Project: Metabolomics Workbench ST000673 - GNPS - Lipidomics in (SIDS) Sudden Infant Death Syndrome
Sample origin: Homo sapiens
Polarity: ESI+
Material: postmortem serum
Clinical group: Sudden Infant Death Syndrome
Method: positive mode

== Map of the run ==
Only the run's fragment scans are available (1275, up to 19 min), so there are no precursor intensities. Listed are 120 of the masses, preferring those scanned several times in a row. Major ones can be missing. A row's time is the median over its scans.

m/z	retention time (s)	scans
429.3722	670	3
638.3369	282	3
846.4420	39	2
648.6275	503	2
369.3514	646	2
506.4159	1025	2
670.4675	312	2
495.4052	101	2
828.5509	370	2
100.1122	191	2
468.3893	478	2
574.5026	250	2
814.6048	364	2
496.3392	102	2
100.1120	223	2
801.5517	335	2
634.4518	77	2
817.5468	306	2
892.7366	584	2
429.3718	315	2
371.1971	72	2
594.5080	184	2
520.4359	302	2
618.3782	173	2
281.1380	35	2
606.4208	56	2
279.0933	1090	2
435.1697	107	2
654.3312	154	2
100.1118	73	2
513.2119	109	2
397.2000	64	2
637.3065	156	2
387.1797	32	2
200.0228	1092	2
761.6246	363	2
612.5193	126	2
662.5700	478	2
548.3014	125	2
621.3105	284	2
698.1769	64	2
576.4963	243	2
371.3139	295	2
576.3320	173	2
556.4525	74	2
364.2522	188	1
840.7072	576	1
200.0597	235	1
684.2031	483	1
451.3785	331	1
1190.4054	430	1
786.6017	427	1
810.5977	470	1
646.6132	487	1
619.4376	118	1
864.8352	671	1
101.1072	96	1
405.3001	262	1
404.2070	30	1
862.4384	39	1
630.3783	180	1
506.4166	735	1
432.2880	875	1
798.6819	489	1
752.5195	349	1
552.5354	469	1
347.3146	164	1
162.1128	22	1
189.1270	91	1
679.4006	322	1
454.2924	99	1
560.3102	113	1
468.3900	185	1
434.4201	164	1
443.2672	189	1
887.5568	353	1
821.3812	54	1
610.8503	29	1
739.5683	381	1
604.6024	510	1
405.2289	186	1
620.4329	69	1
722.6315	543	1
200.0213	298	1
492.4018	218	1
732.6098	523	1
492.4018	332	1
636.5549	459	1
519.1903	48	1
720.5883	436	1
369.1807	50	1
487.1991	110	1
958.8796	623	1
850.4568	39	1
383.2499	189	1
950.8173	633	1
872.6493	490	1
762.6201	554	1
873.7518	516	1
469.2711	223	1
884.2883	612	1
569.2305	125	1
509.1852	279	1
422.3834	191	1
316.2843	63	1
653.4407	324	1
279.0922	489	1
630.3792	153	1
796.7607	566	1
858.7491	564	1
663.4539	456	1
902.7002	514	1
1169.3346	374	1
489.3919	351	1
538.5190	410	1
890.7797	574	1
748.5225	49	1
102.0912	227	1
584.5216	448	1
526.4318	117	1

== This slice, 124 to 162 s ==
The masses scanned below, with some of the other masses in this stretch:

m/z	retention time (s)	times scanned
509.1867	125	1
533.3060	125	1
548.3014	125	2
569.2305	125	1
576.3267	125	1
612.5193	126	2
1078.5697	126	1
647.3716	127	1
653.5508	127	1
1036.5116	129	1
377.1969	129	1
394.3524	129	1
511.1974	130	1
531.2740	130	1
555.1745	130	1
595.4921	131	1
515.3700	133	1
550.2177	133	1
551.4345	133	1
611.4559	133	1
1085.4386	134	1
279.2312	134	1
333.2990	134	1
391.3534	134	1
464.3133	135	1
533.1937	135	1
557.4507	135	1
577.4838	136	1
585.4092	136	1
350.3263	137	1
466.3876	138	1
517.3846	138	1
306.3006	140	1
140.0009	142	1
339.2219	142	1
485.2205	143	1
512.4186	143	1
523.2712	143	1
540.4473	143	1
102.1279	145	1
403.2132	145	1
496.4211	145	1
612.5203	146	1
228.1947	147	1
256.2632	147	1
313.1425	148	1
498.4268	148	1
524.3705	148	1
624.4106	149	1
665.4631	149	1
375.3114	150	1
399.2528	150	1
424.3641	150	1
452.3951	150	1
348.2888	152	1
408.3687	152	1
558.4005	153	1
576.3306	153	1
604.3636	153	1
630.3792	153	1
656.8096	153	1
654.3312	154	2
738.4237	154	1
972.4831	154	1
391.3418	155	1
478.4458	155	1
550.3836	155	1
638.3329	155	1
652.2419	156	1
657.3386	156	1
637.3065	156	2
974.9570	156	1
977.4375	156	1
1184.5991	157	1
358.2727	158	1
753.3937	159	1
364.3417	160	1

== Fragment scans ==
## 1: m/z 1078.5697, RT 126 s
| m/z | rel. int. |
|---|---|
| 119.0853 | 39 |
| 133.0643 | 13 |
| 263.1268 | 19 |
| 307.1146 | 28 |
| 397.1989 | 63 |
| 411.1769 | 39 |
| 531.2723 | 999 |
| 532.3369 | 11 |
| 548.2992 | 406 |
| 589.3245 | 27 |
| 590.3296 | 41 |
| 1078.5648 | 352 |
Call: Tentative composition C66H80NO12+. Another ion of the same compound would help confirm this. Much of the strong signal is not assigned to this ion.

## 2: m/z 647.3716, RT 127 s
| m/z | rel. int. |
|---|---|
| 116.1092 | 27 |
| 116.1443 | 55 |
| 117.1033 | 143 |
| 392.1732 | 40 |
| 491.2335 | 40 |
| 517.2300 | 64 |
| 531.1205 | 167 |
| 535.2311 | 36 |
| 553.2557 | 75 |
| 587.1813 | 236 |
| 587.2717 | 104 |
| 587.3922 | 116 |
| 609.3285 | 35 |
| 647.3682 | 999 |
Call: By mass alone: 117.1033 C5H13N2O+, 116.1443 C7H18N+.

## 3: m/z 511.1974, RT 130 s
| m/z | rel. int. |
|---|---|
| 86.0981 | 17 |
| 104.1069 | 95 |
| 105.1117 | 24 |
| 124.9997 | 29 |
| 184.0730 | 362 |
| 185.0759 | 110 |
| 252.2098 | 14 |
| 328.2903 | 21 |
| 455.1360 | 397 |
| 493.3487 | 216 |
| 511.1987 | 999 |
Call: Precursor loses C4H8 to 455.1360. By mass alone: 104.1069 C5H14NO+. Commonly read as 104.1069 (choline), though other structures fit.

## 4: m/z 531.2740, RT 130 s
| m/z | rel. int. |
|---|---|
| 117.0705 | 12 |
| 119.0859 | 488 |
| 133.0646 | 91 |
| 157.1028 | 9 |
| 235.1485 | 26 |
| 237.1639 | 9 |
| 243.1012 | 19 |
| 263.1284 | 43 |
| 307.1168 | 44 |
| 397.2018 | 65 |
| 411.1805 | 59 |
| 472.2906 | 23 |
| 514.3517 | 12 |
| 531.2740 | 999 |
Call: Tentative composition C33H39O6+. Another ion of the same compound would help confirm this.
Assigned peaks:
119.0859: C9H11+
133.0646: C9H9O+
235.1485: C18H19+
263.1284: C15H19O4+
307.1168: C16H19O6+
397.2018: C24H29O5+ loss of C9H10O
411.1805: C24H27O6+ loss of C9H12
531.2740: C33H39O6+ (precursor)

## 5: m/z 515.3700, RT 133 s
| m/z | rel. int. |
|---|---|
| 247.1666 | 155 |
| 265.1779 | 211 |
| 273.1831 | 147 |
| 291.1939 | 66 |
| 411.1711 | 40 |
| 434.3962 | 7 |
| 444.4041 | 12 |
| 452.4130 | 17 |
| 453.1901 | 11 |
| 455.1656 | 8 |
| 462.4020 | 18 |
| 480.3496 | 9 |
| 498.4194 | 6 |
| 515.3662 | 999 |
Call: Tentative formulas, best first: C30H52NaO5+, score 0.09.

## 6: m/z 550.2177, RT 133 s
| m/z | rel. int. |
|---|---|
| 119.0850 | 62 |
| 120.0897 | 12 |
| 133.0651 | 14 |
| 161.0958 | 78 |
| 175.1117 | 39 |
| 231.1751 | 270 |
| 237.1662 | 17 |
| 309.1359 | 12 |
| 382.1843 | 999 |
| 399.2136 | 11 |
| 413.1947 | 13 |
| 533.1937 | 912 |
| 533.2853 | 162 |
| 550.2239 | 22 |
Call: Tentative formulas, best first: C29H32N3O8+, score 0.36. Precursor loses NH3 to 533.1937. By mass alone: 119.0850 C9H11+.

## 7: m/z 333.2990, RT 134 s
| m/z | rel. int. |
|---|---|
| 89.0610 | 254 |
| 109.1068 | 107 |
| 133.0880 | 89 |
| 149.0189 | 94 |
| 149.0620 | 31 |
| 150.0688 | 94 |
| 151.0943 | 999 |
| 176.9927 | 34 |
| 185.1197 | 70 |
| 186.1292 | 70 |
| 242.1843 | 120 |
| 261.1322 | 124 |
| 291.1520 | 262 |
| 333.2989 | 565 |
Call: Composition C19H41O4+; not identified further. This scan alone may not settle the call.

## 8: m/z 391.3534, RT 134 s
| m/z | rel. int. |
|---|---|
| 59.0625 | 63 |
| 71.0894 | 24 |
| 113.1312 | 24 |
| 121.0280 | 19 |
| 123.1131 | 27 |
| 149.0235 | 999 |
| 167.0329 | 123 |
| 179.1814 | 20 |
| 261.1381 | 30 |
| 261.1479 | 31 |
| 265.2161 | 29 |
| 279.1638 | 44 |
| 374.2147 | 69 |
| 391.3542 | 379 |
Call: Composition C21H47N2O4+; not identified further. Another ion of the same compound would help confirm this.

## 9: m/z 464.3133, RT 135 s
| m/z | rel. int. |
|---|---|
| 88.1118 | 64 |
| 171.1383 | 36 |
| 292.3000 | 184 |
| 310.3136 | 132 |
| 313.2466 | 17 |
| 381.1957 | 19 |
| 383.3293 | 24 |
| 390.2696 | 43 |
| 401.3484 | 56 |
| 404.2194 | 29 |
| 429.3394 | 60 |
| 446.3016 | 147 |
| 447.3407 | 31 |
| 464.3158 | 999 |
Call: Probably LPE O-18:2, C23H46NO6P, as [M+H]+. This scan alone may not settle the call.
Assigned peaks:
88.1118: C5H14N+
171.1383: C10H19O2+
292.3000: C20H38N+ loss of C3H9O6P
446.3016: C23H45NO5P+ loss of H2O
464.3158: C23H47NO6P+ (precursor)

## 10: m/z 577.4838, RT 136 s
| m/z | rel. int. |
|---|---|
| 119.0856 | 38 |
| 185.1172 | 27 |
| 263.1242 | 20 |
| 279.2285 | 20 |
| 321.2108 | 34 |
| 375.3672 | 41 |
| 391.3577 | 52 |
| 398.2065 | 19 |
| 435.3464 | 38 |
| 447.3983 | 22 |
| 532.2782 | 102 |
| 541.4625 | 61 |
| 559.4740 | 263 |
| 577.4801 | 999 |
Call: Tentative composition C36H65O5+. Another ion of the same compound would help confirm this.
Assigned peaks:
119.0856: C9H11+
185.1172: C10H17O3+
391.3577: C26H47O2+ loss of C10H18O3
435.3464: C27H47O4+ loss of C9H18O
447.3983: C33H51+
541.4625: C36H61O3+ loss of 2 H2O
559.4740: C36H63O4+ loss of H2O
577.4801: C36H65O5+ (precursor)

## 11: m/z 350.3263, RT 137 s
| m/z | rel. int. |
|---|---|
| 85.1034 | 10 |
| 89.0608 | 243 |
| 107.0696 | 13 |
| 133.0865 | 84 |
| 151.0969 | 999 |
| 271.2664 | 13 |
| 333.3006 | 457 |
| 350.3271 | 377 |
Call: Tentatively 2-[2-(2-tridecoxyethoxy)ethoxy]ethanol, CCCCCCCCCCCCCOCCOCCOCCO or a related isomer (C19H40O4, [M+NH4]+). Likely class: Organooxygen compounds.
Assigned peaks:
151.0969: C6H15O4+ loss of C13H29N
333.3006: C19H41O4+ loss of NH3
350.3271: C19H44NO4+ (precursor)

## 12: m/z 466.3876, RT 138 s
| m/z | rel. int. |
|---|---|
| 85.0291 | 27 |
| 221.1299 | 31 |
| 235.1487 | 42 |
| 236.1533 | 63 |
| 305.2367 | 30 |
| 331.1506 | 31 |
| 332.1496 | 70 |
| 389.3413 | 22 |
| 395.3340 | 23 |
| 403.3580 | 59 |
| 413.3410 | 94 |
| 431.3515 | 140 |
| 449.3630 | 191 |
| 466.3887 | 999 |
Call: Tentative composition C28H52NO4+. This scan alone may not settle the call.
Assigned peaks:
85.0291: C4H5O2+
235.1487: C18H19+
305.2367: C19H31NO2+•
389.3413: C26H45O2+ loss of C2H7NO2
403.3580: C27H47O2+ loss of CH5NO2
413.3410: C28H45O2+ loss of 2 H2O + NH3
431.3515: C28H47O3+ loss of H2O + NH3
449.3630: C28H49O4+ loss of NH3
466.3887: C28H52NO4+ (precursor)

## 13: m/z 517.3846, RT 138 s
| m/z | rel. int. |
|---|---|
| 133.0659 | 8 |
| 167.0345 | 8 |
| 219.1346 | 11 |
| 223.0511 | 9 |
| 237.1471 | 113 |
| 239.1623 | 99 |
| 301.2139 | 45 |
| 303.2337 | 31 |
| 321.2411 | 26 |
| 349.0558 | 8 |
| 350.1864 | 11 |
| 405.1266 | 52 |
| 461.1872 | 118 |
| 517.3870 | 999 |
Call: Tentative composition C30H54NaO5+.
Assigned peaks:
133.0659: C9H9O+
167.0345: C8H7O4+
219.1346: C12H20NaO2+
237.1471: C12H22NaO3+
239.1623: C12H24NaO3+
301.2139: C18H30NaO2+
303.2337: C20H31O2+
517.3870: C30H54NaO5+ (precursor)

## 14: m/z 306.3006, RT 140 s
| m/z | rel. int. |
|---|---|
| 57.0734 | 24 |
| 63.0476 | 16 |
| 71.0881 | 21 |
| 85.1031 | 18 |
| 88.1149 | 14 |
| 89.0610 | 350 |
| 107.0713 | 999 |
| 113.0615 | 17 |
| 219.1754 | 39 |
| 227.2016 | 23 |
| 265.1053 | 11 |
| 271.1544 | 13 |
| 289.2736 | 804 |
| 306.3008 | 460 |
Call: Precursor loses NH3 to 289.2736. By mass alone: 107.0713 C4H11O3+.

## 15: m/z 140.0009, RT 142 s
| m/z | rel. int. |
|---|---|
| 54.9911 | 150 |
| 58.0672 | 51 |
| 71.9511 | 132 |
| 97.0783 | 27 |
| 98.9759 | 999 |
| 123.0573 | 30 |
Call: Likely inorganic or metal-containing ion.

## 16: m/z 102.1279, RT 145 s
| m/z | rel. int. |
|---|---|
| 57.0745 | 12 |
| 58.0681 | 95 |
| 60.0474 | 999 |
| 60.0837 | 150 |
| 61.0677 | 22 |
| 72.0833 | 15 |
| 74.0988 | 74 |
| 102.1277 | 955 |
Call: Tentative composition C6H16N+.

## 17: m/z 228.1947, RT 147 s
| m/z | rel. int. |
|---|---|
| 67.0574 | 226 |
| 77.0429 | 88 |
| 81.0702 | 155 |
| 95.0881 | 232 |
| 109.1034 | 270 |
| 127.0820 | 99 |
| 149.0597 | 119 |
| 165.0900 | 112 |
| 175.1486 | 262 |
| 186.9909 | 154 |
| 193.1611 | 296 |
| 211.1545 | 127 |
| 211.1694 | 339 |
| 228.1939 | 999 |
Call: Precursor loses NH3 to 211.1694. By mass alone: 81.0702 C6H9+.

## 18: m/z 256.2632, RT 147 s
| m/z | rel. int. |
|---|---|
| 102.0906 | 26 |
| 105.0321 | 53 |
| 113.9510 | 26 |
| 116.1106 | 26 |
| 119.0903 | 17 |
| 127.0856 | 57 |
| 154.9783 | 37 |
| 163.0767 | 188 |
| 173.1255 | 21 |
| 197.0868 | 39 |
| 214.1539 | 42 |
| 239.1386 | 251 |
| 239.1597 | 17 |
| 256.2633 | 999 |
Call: Tentative composition C16H34NO+.

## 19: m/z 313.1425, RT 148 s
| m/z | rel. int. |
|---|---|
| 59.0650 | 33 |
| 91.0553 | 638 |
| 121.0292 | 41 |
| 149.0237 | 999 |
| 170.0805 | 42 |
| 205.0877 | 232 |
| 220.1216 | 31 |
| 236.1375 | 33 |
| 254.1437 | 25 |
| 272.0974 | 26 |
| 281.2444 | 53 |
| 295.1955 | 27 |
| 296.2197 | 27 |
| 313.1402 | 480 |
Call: Tentatively Benzyl butyl phthalate, CCCCOC(=O)c1ccccc1C(=O)OCc1ccccc1 or a related isomer (C19H20O4, [M+H]+). This scan alone may not settle the call.
Assigned peaks:
91.0553: C7H7+
121.0292: C7H5O2+ loss of C12H16O2
149.0237: C8H5O3+ loss of C11H16O
313.1402: C19H21O4+ (precursor)

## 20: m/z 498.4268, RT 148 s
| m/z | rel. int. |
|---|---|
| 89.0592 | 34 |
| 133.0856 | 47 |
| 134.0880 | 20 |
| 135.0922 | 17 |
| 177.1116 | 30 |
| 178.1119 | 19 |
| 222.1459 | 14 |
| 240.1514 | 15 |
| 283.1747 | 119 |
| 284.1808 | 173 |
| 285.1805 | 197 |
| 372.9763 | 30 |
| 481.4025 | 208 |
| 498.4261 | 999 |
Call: Tentative composition C26H58NO7+. What was isolated is the M+2 isotope of that ion.

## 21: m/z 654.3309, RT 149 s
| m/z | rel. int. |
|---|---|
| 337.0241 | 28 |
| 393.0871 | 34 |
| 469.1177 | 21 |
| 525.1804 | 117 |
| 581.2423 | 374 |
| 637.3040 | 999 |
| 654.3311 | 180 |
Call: C33H54NO8P2+; most likely C33H50O8P2 as [M+NH4]+. No structure assigned.
Assigned peaks:
525.1804: C25H35O8P2+ loss of C8H19N
581.2423: C29H43O8P2+ loss of C4H11N
637.3040: C33H51O8P2+ loss of NH3
654.3311: C33H54NO8P2+ (precursor)
Possible structures for C33H50O8P2 [M+NH4]+ (probability):
CC(C)(C)c1ccc(OP2(=O)OCC3(CO2)COP(=O)(Oc2ccc(C(C)(C)C)cc2C(C)(C)C)OC3)c(C(C)(C)C)c1 (0.60)
other (0.40)

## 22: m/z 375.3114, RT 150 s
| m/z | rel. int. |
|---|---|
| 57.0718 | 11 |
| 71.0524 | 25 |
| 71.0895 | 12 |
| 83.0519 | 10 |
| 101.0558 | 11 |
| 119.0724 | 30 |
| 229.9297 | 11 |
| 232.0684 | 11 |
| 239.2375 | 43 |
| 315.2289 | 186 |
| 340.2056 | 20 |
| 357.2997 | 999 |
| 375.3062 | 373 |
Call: Tentative formulas, best first: C21H43O5+, score 0.61; C22H39N4O+, score 0.37. The first would be C21H42O5 as [M+H]+. Under C21H43O5+: peaks explained: 357.2997 C21H41O4+, 239.2375 C16H31O+. Precursor loses H2O to 357.2997.

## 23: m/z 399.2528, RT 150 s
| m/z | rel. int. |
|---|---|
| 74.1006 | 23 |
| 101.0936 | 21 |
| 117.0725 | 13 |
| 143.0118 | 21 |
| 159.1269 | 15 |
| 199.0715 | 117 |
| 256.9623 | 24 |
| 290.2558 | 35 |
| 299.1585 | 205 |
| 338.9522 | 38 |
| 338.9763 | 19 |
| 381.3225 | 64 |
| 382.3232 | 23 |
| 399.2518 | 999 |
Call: Composition C18H40O7P+; not identified further. This scan alone may not settle the call.

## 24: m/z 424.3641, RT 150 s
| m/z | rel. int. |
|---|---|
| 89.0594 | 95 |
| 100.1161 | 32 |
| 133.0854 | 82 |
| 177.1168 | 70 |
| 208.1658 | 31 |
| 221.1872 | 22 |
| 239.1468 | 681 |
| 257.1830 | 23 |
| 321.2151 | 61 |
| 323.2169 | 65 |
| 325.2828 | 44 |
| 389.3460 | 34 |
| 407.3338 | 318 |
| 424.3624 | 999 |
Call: Composition C22H50NO6+; not identified further. This scan alone may not settle the call.

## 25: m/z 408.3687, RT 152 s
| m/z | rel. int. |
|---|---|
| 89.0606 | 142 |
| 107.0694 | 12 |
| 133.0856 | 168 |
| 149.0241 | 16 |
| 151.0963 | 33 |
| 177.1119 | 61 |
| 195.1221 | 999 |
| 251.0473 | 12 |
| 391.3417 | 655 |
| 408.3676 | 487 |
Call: Tentatively 2-[2-[2-(2-tetradecoxyethoxy)ethoxy]ethoxy]ethanol, CCCCCCCCCCCCCCOCCOCCOCCOCCO or a related isomer (C22H46O5, [M+NH4]+). Likely class: Organooxygen compounds.
Assigned peaks:
195.1221: C8H19O5+
391.3417: C22H47O5+ loss of NH3
408.3676: C22H50NO5+ (precursor)

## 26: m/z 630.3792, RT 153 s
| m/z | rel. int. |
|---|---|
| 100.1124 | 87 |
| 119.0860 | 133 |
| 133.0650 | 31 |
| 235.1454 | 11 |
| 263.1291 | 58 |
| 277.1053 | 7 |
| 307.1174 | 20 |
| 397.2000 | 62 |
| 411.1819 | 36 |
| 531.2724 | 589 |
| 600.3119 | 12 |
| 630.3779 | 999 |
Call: Tentative formulas, best first: C39H52NO6+, score 0.35. By mass alone: 119.0860 C9H11+, 100.1124 C6H14N+.

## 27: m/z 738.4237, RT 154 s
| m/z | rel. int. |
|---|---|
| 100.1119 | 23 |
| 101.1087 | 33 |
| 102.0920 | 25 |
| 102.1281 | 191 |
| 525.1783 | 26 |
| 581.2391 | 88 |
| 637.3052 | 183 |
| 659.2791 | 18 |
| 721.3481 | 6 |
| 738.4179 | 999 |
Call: By mass alone: 102.1281 C6H16N+, 102.0920 C5H12NO+, 100.1119 C6H14N+.

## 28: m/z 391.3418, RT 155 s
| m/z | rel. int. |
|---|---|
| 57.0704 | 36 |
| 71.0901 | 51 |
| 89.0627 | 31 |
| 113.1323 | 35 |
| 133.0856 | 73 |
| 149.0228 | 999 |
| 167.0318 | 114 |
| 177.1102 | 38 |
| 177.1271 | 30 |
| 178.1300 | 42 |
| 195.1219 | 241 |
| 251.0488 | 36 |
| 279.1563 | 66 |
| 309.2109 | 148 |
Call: Appears at about the same time as scan 25, and the two masses fit one molecule, C22H46O5, as [M+NH4]+ there and [M+H]+ here. So this ion is probably C22H47O5+.

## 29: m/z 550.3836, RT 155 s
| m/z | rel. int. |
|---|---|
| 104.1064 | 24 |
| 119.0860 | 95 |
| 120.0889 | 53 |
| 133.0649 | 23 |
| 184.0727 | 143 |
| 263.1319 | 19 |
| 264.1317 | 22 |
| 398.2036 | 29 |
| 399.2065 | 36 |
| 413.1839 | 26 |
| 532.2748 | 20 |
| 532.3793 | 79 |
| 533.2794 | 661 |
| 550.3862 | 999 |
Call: Composition C28H57NO7P+; not identified further.

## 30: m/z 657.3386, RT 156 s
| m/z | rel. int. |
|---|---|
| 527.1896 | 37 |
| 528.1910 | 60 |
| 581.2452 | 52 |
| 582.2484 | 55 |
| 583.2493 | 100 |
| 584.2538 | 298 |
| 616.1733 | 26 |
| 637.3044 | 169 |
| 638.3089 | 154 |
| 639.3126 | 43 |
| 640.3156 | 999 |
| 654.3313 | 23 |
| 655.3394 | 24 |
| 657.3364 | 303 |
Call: Precursor loses NH3 to 640.3156.

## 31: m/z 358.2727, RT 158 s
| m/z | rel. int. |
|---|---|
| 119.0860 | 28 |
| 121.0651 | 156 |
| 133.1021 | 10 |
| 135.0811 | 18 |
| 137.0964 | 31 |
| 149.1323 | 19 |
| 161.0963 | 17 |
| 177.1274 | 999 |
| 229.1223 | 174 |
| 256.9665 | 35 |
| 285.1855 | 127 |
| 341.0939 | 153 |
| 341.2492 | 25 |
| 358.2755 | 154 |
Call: Likely 2,2`-Methylenebis(6-tert-butyl-p-cresol), Cc1cc(Cc2cc(C)cc(C(C)(C)C)c2O)c(O)c(C(C)(C)C)c1 (C23H32O2, [M+NH4]+).
Assigned peaks:
121.0651: C8H9O+
177.1274: C12H17O+ from *Cc1cc(C)cc(C(C)(C)C)c1O
229.1223: C15H17O2+ loss of C8H19N
285.1855: C19H25O2+ from *c1cc(C)cc(Cc2cc(C)cc(C(C)(C)C)c2O)c1O
358.2755: C23H36NO2+ (precursor)
Possible structures for C23H32O2 [M+NH4]+ (probability):
2,2`-Methylenebis(6-tert-butyl-p-cresol), Cc1cc(Cc2cc(C)cc(C(C)(C)C)c2O)c(O)c(C(C)(C)C)c1 (0.77)
other (0.23)

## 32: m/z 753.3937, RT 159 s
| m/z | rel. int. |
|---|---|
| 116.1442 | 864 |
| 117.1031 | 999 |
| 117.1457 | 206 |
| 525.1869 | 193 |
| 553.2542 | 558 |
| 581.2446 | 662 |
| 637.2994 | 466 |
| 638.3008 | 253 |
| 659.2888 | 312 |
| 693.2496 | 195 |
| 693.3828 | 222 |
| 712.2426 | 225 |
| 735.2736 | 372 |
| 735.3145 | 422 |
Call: By mass alone: 117.1031 C5H13N2O+, 116.1442 C7H18N+.

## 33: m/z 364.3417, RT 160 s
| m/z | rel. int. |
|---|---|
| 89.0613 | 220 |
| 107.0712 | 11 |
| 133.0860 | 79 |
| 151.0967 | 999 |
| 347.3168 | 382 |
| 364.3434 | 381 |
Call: [M+NH4]+ of C20H42O4; probably 2-[2-(2-tetradecoxyethoxy)ethoxy]ethanol, CCCCCCCCCCCCCCOCCOCCOCCO or a near isomer. Likely class: Organooxygen compounds.
Assigned peaks:
151.0967: C6H15O4+
347.3168: C20H43O4+ loss of NH3
364.3434: C20H46NO4+ (precursor)

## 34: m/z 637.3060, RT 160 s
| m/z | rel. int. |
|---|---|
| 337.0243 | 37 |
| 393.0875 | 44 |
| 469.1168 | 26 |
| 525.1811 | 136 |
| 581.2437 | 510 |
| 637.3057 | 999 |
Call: Comes out with scan 21, and together they fit one molecule, C33H50O8P2, as [M+NH4]+ there and [M+H]+ here. That would make the ion C33H51O8P2+.
Assigned peaks:
393.0875: C15H23O8P2+
469.1168: C21H27O8P2+ loss of C12H24
525.1811: C25H35O8P2+ loss of C8H16
581.2437: C29H43O8P2+ loss of C4H8
637.3057: C33H51O8P2+ (precursor)

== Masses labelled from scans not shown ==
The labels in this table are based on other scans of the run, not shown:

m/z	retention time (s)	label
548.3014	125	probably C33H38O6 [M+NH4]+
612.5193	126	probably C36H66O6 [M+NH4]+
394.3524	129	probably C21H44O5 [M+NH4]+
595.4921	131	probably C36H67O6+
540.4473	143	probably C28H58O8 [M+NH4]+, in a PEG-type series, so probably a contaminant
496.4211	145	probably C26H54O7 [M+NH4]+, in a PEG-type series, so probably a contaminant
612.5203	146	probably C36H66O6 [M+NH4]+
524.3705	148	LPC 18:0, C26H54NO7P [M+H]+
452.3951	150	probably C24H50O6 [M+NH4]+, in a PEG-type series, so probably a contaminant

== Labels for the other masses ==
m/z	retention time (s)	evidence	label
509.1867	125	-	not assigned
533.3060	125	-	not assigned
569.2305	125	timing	probably [M+K]+ of the molecule that gives 548.3014 (C33H38O6)
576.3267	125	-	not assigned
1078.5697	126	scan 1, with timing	probably [2M+NH4]+ of the molecule that gives 548.3014 (C33H38O6)
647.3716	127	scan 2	not assigned
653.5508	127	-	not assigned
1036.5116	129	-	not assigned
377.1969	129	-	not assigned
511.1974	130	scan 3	not assigned
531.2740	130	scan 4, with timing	probably [M+H]+ of the molecule that gives 548.3014 (C33H38O6)
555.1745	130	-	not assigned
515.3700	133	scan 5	not assigned
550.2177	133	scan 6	not assigned
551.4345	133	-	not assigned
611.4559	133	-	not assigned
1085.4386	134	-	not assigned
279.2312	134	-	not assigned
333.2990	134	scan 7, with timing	probably [M+H]+ of the molecule that gives 350.3263 (tentatively 2-[2-(2-tridecoxyethoxy)ethoxy]ethanol or an isomer), usually a lab contaminant
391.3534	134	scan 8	probably C21H47N2O4+
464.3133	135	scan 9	likely LPE O-18:2, C23H46NO6P [M+H]+
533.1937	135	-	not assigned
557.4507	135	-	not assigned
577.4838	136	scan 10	tentatively C36H65O5+
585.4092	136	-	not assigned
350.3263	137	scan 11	tentatively 2-[2-(2-tridecoxyethoxy)ethoxy]ethanol or an isomer, C19H40O4 [M+NH4]+, usually a lab contaminant
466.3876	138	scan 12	tentatively C28H52NO4+
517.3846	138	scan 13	tentatively C30H54NaO5+
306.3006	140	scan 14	not assigned
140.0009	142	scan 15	probably an inorganic or metal-containing ion
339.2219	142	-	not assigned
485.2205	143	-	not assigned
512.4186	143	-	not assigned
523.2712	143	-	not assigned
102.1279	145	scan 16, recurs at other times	tentatively C6H16N+ (perhaps background, or a peak's tail)
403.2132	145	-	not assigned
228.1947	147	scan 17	not assigned
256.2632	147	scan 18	tentatively C16H34NO+
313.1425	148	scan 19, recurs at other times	tentatively Benzyl butyl phthalate or an isomer, C19H20O4 [M+H]+, usually a lab contaminant (perhaps background, or a peak's tail)
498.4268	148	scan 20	perhaps an isotope peak of C26H58NO7+
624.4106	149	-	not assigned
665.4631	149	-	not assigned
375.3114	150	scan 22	not assigned
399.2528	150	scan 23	probably C18H40O7P+
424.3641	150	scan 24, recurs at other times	probably C22H50NO6+ (perhaps background, or a peak's tail)
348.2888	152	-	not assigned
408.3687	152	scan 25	tentatively 2-[2-[2-(2-tetradecoxyethoxy)ethoxy]ethoxy]ethanol or an isomer, C22H46O5 [M+NH4]+, usually a lab contaminant
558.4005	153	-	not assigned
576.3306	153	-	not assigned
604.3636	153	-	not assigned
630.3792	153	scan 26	not assigned
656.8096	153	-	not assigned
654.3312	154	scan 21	probably C33H50O8P2 [M+NH4]+
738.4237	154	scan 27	not assigned
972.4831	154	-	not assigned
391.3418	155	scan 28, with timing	probably [M+H]+ of the molecule that gives 408.3687 (C22H46O5), usually a lab contaminant
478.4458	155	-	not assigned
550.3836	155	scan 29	probably C28H57NO7P+
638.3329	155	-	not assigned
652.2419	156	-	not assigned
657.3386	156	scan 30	not assigned
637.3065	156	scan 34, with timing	probably [M+H]+ of the molecule that gives 654.3312 (C33H50O8P2)
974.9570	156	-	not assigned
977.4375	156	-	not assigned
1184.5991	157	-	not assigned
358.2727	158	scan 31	likely 2,2`-Methylenebis(6-tert-butyl-p-cresol), C23H32O2 [M+NH4]+, usually a lab contaminant
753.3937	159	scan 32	not assigned
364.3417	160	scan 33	likely 2-[2-(2-tetradecoxyethoxy)ethoxy]ethanol or an isomer, C20H42O4 [M+NH4]+, usually a lab contaminant

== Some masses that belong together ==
- At 125 s, 4 masses probably come from one molecule, C33H38O6: 548.3014 [M+NH4]+, 531.2740 [M+H]+, 569.2305 [M+K]+ and 1078.5697 [2M+NH4]+.
- At 137 s, 2 masses probably come from one molecule, tentatively 2-[2-(2-tridecoxyethoxy)ethoxy]ethanol or an isomer (C19H40O4), usually a lab contaminant: 350.3263 [M+NH4]+ and 333.2990 [M+H]+.
- At 152 s, 2 masses probably come from one molecule, tentatively 2-[2-[2-(2-tetradecoxyethoxy)ethoxy]ethoxy]ethanol or an isomer (C22H46O5), usually a lab contaminant: 408.3687 [M+NH4]+ and 391.3418 [M+H]+.
- At 154 s, 2 masses probably come from one molecule, C33H50O8P2: 654.3312 [M+NH4]+ and 637.3065 [M+H]+.